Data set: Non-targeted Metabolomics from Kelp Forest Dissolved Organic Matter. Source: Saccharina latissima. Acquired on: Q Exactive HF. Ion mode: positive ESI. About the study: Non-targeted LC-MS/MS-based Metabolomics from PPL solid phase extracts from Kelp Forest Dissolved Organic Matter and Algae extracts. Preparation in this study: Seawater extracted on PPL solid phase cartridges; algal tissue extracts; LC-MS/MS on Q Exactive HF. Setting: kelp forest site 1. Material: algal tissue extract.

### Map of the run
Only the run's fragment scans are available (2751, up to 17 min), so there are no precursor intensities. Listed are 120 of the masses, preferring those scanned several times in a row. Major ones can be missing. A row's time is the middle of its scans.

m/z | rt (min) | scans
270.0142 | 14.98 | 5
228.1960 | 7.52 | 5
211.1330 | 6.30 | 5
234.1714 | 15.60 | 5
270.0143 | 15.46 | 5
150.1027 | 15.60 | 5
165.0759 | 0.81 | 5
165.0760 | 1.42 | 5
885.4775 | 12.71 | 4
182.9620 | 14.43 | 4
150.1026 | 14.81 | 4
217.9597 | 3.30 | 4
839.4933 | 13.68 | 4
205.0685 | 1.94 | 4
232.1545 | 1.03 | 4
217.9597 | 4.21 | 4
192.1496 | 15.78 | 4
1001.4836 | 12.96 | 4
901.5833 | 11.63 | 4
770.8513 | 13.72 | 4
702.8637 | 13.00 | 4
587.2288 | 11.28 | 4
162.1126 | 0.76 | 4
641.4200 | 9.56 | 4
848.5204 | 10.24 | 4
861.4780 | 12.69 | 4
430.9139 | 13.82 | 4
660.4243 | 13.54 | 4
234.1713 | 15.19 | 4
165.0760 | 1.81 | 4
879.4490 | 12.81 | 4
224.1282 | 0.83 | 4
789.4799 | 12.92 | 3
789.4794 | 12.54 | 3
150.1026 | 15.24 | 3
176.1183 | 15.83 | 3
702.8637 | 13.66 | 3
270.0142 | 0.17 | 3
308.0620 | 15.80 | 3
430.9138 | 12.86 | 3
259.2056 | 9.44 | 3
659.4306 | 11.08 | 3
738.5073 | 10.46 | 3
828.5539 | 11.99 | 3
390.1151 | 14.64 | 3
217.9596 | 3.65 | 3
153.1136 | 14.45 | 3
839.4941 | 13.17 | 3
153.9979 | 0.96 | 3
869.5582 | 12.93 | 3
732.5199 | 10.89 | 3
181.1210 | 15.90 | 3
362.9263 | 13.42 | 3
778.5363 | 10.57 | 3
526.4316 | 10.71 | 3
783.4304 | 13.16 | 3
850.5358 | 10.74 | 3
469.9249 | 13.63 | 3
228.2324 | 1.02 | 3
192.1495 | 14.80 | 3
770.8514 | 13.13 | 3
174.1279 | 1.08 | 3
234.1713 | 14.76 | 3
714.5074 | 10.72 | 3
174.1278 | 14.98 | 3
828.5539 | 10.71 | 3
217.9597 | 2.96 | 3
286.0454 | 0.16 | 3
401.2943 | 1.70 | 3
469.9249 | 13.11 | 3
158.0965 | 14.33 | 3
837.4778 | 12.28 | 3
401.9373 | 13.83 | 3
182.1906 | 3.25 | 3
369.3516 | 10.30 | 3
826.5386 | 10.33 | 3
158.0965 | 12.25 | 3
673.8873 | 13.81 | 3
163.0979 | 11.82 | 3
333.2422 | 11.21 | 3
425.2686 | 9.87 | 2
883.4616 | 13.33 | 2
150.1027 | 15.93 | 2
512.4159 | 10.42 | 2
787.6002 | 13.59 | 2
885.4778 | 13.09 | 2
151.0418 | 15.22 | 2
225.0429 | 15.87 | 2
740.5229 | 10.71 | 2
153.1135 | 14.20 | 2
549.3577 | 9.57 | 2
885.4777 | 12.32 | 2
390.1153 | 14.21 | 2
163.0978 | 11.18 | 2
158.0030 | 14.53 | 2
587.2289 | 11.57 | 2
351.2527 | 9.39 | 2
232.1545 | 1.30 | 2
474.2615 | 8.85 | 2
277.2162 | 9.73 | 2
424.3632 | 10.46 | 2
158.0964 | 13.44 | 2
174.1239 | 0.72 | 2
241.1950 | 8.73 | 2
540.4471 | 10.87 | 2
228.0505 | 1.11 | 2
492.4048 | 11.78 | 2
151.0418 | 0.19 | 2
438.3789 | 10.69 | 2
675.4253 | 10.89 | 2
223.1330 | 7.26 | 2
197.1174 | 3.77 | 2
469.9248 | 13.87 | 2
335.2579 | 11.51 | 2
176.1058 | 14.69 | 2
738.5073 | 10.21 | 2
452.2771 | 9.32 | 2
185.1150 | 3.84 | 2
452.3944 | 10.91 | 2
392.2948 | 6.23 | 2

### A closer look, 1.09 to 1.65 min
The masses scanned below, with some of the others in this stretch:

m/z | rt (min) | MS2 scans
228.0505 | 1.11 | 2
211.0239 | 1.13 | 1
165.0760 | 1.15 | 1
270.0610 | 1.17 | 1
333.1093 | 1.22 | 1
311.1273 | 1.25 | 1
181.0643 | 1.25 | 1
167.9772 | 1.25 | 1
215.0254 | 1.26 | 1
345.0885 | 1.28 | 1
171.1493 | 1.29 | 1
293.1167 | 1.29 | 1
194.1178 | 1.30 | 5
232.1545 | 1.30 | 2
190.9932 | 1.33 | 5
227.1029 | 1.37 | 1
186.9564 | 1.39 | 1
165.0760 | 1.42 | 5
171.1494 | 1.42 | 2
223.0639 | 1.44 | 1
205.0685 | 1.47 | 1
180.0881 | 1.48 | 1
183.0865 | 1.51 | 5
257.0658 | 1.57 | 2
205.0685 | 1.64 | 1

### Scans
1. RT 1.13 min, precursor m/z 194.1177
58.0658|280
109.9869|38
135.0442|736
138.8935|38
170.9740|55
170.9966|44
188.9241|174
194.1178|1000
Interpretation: [M]+ of C11H16NO2; best candidate, uncertain: (4-carboxyphenyl)methyl-trimethylazanium, C[N+](C)(C)Cc1ccc(C(=O)O)cc1.
Possible structures for C11H16NO2 [M]+ (probability): (4-carboxyphenyl)methyl-trimethylazanium, C[N+](C)(C)Cc1ccc(C(=O)O)cc1 (55%) | (3-carboxyphenyl)methyl-trimethylazanium, C[N+](C)(C)Cc1cccc(C(=O)O)c1 (6%) | other (39%)
Fragment ions: 194.1178 = C11H16NO2+ (precursor) | 135.0442 = C8H7O2+ (C3H9N lost) | 58.0658 = C3H8N+

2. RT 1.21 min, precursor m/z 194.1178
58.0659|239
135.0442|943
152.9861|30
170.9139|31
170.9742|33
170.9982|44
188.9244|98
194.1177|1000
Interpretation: [M]+ of C11H16NO2; best candidate, uncertain: (4-carboxyphenyl)methyl-trimethylazanium, C[N+](C)(C)Cc1ccc(C(=O)O)cc1.
Possible structures for C11H16NO2 [M]+ (probability): (4-carboxyphenyl)methyl-trimethylazanium, C[N+](C)(C)Cc1ccc(C(=O)O)cc1 (56%) | (3-carboxyphenyl)methyl-trimethylazanium, C[N+](C)(C)Cc1cccc(C(=O)O)c1 (6%) | other (38%)
Fragment ions: 194.1177 = C11H16NO2+ (precursor) | 135.0442 = C8H7O2+ (C3H9N lost) | 58.0659 = C3H8N+

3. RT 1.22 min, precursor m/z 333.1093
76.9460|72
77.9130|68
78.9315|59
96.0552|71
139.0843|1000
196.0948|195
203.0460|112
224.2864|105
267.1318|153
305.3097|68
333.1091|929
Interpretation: Likely formula C11H22N2O6S ([M+Na]+, ion C11H22N2NaO6S+). Class: Carboxylic acids and derivatives. Another ion of the same compound would help confirm this.
Fragment ions: 333.1091 = C11H22N2NaO6S+ (precursor) | 267.1318 = C11H20N2NaO4+ (H2O2S lost) | 203.0460 = C5H12N2NaO3S+ | 196.0948 = C8H15NNaO3+ | 139.0843 = C5H12N2NaO+

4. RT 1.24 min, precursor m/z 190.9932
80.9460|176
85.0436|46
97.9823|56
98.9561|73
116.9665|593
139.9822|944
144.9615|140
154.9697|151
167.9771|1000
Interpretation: Reads as inorganic or metal-containing ion.

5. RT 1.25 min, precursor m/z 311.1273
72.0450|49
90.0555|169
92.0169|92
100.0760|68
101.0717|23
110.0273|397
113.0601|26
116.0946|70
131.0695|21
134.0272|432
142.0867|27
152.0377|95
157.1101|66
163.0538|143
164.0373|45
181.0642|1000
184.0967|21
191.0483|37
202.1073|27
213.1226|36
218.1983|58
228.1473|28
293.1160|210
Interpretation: Comes out with scan 3, and together they fit one molecule, C11H22N2O6S, as [M+Na]+ there and [M+H]+ here. That would make the ion C11H23N2O6S+.
Possible structures for C11H22N2O6S [M+H]+ (probability): CC(C)(CO)C(O)C(=O)NCCC(=O)NCCS(=O)O (in silico) (20%) | other (80%)
Fragment ions: 181.0642 = C5H13N2O3S+ | 163.0538 = C5H11N2O2S+ | 152.0377 = C4H10NO3S+ | 134.0272 = C4H8NO2S+ | 110.0273 = C2H8NO2S+ | 100.0760 = C5H10NO+ | 92.0169 = C2H6NOS+ | 90.0555 = C3H8NO2+ | 72.0450 = C3H6NO+

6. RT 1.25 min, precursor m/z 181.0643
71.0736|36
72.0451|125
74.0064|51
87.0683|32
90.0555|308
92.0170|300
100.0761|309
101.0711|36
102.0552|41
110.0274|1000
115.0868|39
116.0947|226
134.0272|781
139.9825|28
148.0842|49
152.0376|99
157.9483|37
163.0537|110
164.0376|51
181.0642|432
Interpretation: Ion formula C5H13N2O3S+; adduct and structure open.
Fragment ions: 181.0642 = C5H13N2O3S+ (precursor) | 164.0376 = C5H10NO3S+ (NH3 lost) | 163.0537 = C5H11N2O2S+ (H2O lost) | 152.0376 = C4H10NO3S+ (CH3N lost) | 134.0272 = C4H8NO2S+ (CH5NO lost) | 110.0274 = C2H8NO2S+ (C3H5NO lost) | 102.0552 = C4H8NO2+ (CH5NOS lost) | 100.0761 = C5H10NO+ (H3NO2S lost) | 92.0170 = C2H6NOS+ (C3H7NO2 lost) | 90.0555 = C3H8NO2+ (C2H5NOS lost) | 74.0064 = C2H4NS+ | 72.0451 = C3H6NO+

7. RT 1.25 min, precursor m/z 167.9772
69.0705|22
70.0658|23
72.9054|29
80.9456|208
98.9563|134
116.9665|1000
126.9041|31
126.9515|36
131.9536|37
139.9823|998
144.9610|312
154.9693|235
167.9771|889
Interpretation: Reads as inorganic or metal-containing ion.

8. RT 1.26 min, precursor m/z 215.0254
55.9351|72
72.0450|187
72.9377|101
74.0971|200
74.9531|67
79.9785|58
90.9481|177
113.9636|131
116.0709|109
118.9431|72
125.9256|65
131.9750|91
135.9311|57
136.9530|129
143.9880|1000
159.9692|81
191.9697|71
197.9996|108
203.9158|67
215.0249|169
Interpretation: Reads as inorganic or metal-containing ion.

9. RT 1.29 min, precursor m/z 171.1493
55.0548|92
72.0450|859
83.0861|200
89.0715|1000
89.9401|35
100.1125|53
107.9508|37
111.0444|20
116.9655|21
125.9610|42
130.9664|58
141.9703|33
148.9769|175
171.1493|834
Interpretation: Likely formula C9H18N2O ([M+H]+, ion C9H19N2O+).
Possible structures for C9H18N2O [M+H]+ (probability): 3-Cyclohexyl-1,1-dimethylurea, CN(C)C(=O)NC1CCCCC1 (14%) | other (86%)
Fragment ions: 171.1493 = C9H19N2O+ (precursor) | 100.1125 = C6H14N+ (C3H5NO lost) | 89.0715 = C3H9N2O+ (C6H10 lost) | 83.0861 = C6H11+ (C3H8N2O lost) | 72.0450 = C3H6NO+ (C6H13N lost) | 55.0548 = C4H7+

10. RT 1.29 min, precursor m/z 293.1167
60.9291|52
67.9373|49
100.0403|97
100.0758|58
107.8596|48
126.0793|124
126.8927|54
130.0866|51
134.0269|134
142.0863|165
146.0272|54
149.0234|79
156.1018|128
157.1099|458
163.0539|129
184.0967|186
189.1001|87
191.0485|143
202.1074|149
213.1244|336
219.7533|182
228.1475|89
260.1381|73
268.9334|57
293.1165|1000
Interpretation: Low-mass fragments fit 149.0234 C8H5O3+, 142.0863 C7H12NO2+, 130.0866 C6H12NO2+, 100.0758 C5H10NO+. Possible markers: 149.0234 (phthalate). Formula: undetermined. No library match.

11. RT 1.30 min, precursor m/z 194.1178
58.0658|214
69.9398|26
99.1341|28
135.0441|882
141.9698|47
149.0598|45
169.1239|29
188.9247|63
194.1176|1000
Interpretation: [M]+ of C11H16NO2; best candidate, uncertain: (4-carboxyphenyl)methyl-trimethylazanium, C[N+](C)(C)Cc1ccc(C(=O)O)cc1.
Possible structures for C11H16NO2 [M]+ (probability): (4-carboxyphenyl)methyl-trimethylazanium, C[N+](C)(C)Cc1ccc(C(=O)O)cc1 (56%) | (3-carboxyphenyl)methyl-trimethylazanium, C[N+](C)(C)Cc1cccc(C(=O)O)c1 (6%) | other (38%)
Fragment ions: 194.1176 = C11H16NO2+ (precursor) | 149.0598 = C9H9O2+ (C2H7N lost) | 135.0441 = C8H7O2+ (C3H9N lost) | 58.0658 = C3H8N+

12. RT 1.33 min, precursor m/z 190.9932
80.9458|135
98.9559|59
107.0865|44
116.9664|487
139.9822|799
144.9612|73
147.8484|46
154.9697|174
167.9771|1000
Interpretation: Reads as inorganic or metal-containing ion.

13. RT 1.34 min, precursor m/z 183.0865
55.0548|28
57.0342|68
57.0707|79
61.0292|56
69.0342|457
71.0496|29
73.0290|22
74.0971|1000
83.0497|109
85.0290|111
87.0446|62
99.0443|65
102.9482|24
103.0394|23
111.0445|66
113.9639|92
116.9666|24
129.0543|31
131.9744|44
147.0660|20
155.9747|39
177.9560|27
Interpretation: Ion formula C6H15O6+; adduct and structure open. Much of the strong signal is not assigned to this ion.

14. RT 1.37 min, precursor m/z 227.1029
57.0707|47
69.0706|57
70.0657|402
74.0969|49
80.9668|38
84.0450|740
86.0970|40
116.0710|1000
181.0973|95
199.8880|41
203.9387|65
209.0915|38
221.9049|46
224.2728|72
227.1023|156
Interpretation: PyroGlu-Pro, C10H14N2O4, [M+H]+, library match (level 2). SMILES O=C1CCC(C(=O)N2CCCC2C(=O)O)N1.
Fragment ions: 227.1023 = C10H15N2O4+ (precursor) | 181.0973 = C9H13N2O2+ (CH2O2 lost) | 116.0710 = C5H10NO2+ | 84.0450 = C4H6NO+ (piece *C1CCC(=O)N1) | 70.0657 = C4H8N+ pyrrolinium (proline/pyrrolidine immonium)

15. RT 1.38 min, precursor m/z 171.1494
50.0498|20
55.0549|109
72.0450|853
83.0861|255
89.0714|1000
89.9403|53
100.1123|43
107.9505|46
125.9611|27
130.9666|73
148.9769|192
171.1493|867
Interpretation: Likely formula C9H18N2O ([M+H]+, ion C9H19N2O+).
Possible structures for C9H18N2O [M+H]+ (probability): 3-Cyclohexyl-1,1-dimethylurea, CN(C)C(=O)NC1CCCCC1 (14%) | other (86%)
Fragment ions: 171.1493 = C9H19N2O+ (precursor) | 100.1123 = C6H14N+ (C3H5NO lost) | 89.0714 = C3H9N2O+ (C6H10 lost) | 83.0861 = C6H11+ (C3H8N2O lost) | 72.0450 = C3H6NO+ (C6H13N lost) | 55.0549 = C4H7+

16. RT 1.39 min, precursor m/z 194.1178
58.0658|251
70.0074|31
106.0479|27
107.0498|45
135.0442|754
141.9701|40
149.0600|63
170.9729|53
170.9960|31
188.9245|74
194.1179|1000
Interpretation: [M]+ of C11H16NO2; best candidate, uncertain: (4-carboxyphenyl)methyl-trimethylazanium, C[N+](C)(C)Cc1ccc(C(=O)O)cc1.
Possible structures for C11H16NO2 [M]+ (probability): (4-carboxyphenyl)methyl-trimethylazanium, C[N+](C)(C)Cc1ccc(C(=O)O)cc1 (56%) | (3-carboxyphenyl)methyl-trimethylazanium, C[N+](C)(C)Cc1cccc(C(=O)O)c1 (6%) | other (38%)
Fragment ions: 194.1179 = C11H16NO2+ (precursor) | 149.0600 = C9H9O2+ (C2H7N lost) | 135.0442 = C8H7O2+ (C3H9N lost) | 107.0498 = C7H7O+ (C4H9NO lost) | 58.0658 = C3H8N+

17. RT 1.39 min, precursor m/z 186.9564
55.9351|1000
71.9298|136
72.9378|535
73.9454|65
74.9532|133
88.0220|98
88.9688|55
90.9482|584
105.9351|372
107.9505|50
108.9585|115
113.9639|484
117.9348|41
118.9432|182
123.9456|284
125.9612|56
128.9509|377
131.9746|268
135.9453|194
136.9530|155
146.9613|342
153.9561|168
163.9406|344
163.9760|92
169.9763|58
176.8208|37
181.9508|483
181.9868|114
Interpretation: Reads as inorganic or metal-containing ion.

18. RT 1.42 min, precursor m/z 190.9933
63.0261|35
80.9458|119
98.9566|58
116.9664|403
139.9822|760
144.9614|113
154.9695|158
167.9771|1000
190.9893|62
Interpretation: Reads as inorganic or metal-containing ion.

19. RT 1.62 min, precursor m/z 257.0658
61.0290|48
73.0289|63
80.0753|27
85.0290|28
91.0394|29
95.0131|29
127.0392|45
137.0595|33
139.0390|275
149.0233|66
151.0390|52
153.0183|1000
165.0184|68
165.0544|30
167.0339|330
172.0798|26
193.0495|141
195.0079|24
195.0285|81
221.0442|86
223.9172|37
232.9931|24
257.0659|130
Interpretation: Best ion formula, uncertain: C11H13O7+. Another ion of the same compound would help confirm this.
Fragment ions: 257.0659 = C11H13O7+ (precursor) | 221.0442 = C11H9O5+ (2 H2O lost) | 195.0285 = C9H7O5+ (C2H6O2 lost) | 193.0495 = C10H9O4+ (CH2O2 + H2O lost) | 167.0339 = C8H7O4+ (C3H6O3 lost) | 165.0184 = C8H5O4+ (C3H8O3 lost) | 153.0183 = C7H5O4+ | 151.0390 = C8H7O3+ | 149.0233 = C8H5O3+ | 139.0390 = C7H7O3+ | 127.0392 = C6H7O3+ | 73.0289 = C3H5O2+ | 61.0290 = C2H5O2+

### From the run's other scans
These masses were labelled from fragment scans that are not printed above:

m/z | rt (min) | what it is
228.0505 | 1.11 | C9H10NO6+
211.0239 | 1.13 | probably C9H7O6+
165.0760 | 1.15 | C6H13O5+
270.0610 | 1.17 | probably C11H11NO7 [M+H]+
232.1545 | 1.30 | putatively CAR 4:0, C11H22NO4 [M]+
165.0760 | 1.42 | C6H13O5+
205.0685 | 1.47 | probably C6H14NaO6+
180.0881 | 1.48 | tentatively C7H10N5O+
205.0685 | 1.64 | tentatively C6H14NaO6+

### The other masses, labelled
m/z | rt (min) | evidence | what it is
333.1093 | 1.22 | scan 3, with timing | probably [M+Na]+ of the molecule that gives 311.1273 (C11H22N2O6S)
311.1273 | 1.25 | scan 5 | probably C11H22N2O6S [M+H]+
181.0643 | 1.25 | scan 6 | C5H13N2O3S+
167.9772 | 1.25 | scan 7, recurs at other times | probably an inorganic or metal-containing ion (perhaps background, or a peak's tail)
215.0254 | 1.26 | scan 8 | probably an inorganic or metal-containing ion
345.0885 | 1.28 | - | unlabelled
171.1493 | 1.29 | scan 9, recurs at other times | probably C9H18N2O [M+H]+ (perhaps background, or a peak's tail)
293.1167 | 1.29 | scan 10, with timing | probably [M+H-H2O]+ of the molecule that gives 311.1273 (C11H22N2O6S)
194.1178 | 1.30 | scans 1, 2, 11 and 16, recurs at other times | tentatively (4-carboxyphenyl)methyl-trimethylazanium, C11H16NO2 [M]+, usually a lab contaminant (perhaps background, or a peak's tail)
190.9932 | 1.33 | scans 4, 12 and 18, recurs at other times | probably an inorganic or metal-containing ion (perhaps background, or a peak's tail)
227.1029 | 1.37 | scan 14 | putatively PyroGlu-Pro, C10H14N2O4 [M+H]+
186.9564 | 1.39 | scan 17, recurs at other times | probably an inorganic or metal-containing ion (perhaps background, or a peak's tail)
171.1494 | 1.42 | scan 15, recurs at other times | probably C9H18N2O [M+H]+ (perhaps background, or a peak's tail)
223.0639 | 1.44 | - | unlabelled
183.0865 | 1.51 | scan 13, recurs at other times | probably C6H15O6+ (the spectrum may be mixed) (perhaps background, or a peak's tail)
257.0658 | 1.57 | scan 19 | tentatively C11H13O7+

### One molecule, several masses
- At 1.25 min, 3 masses probably come from one molecule, C11H22N2O6S: 311.1273 [M+H]+, 333.1093 [M+Na]+ and 293.1167 [M+H-H2O]+.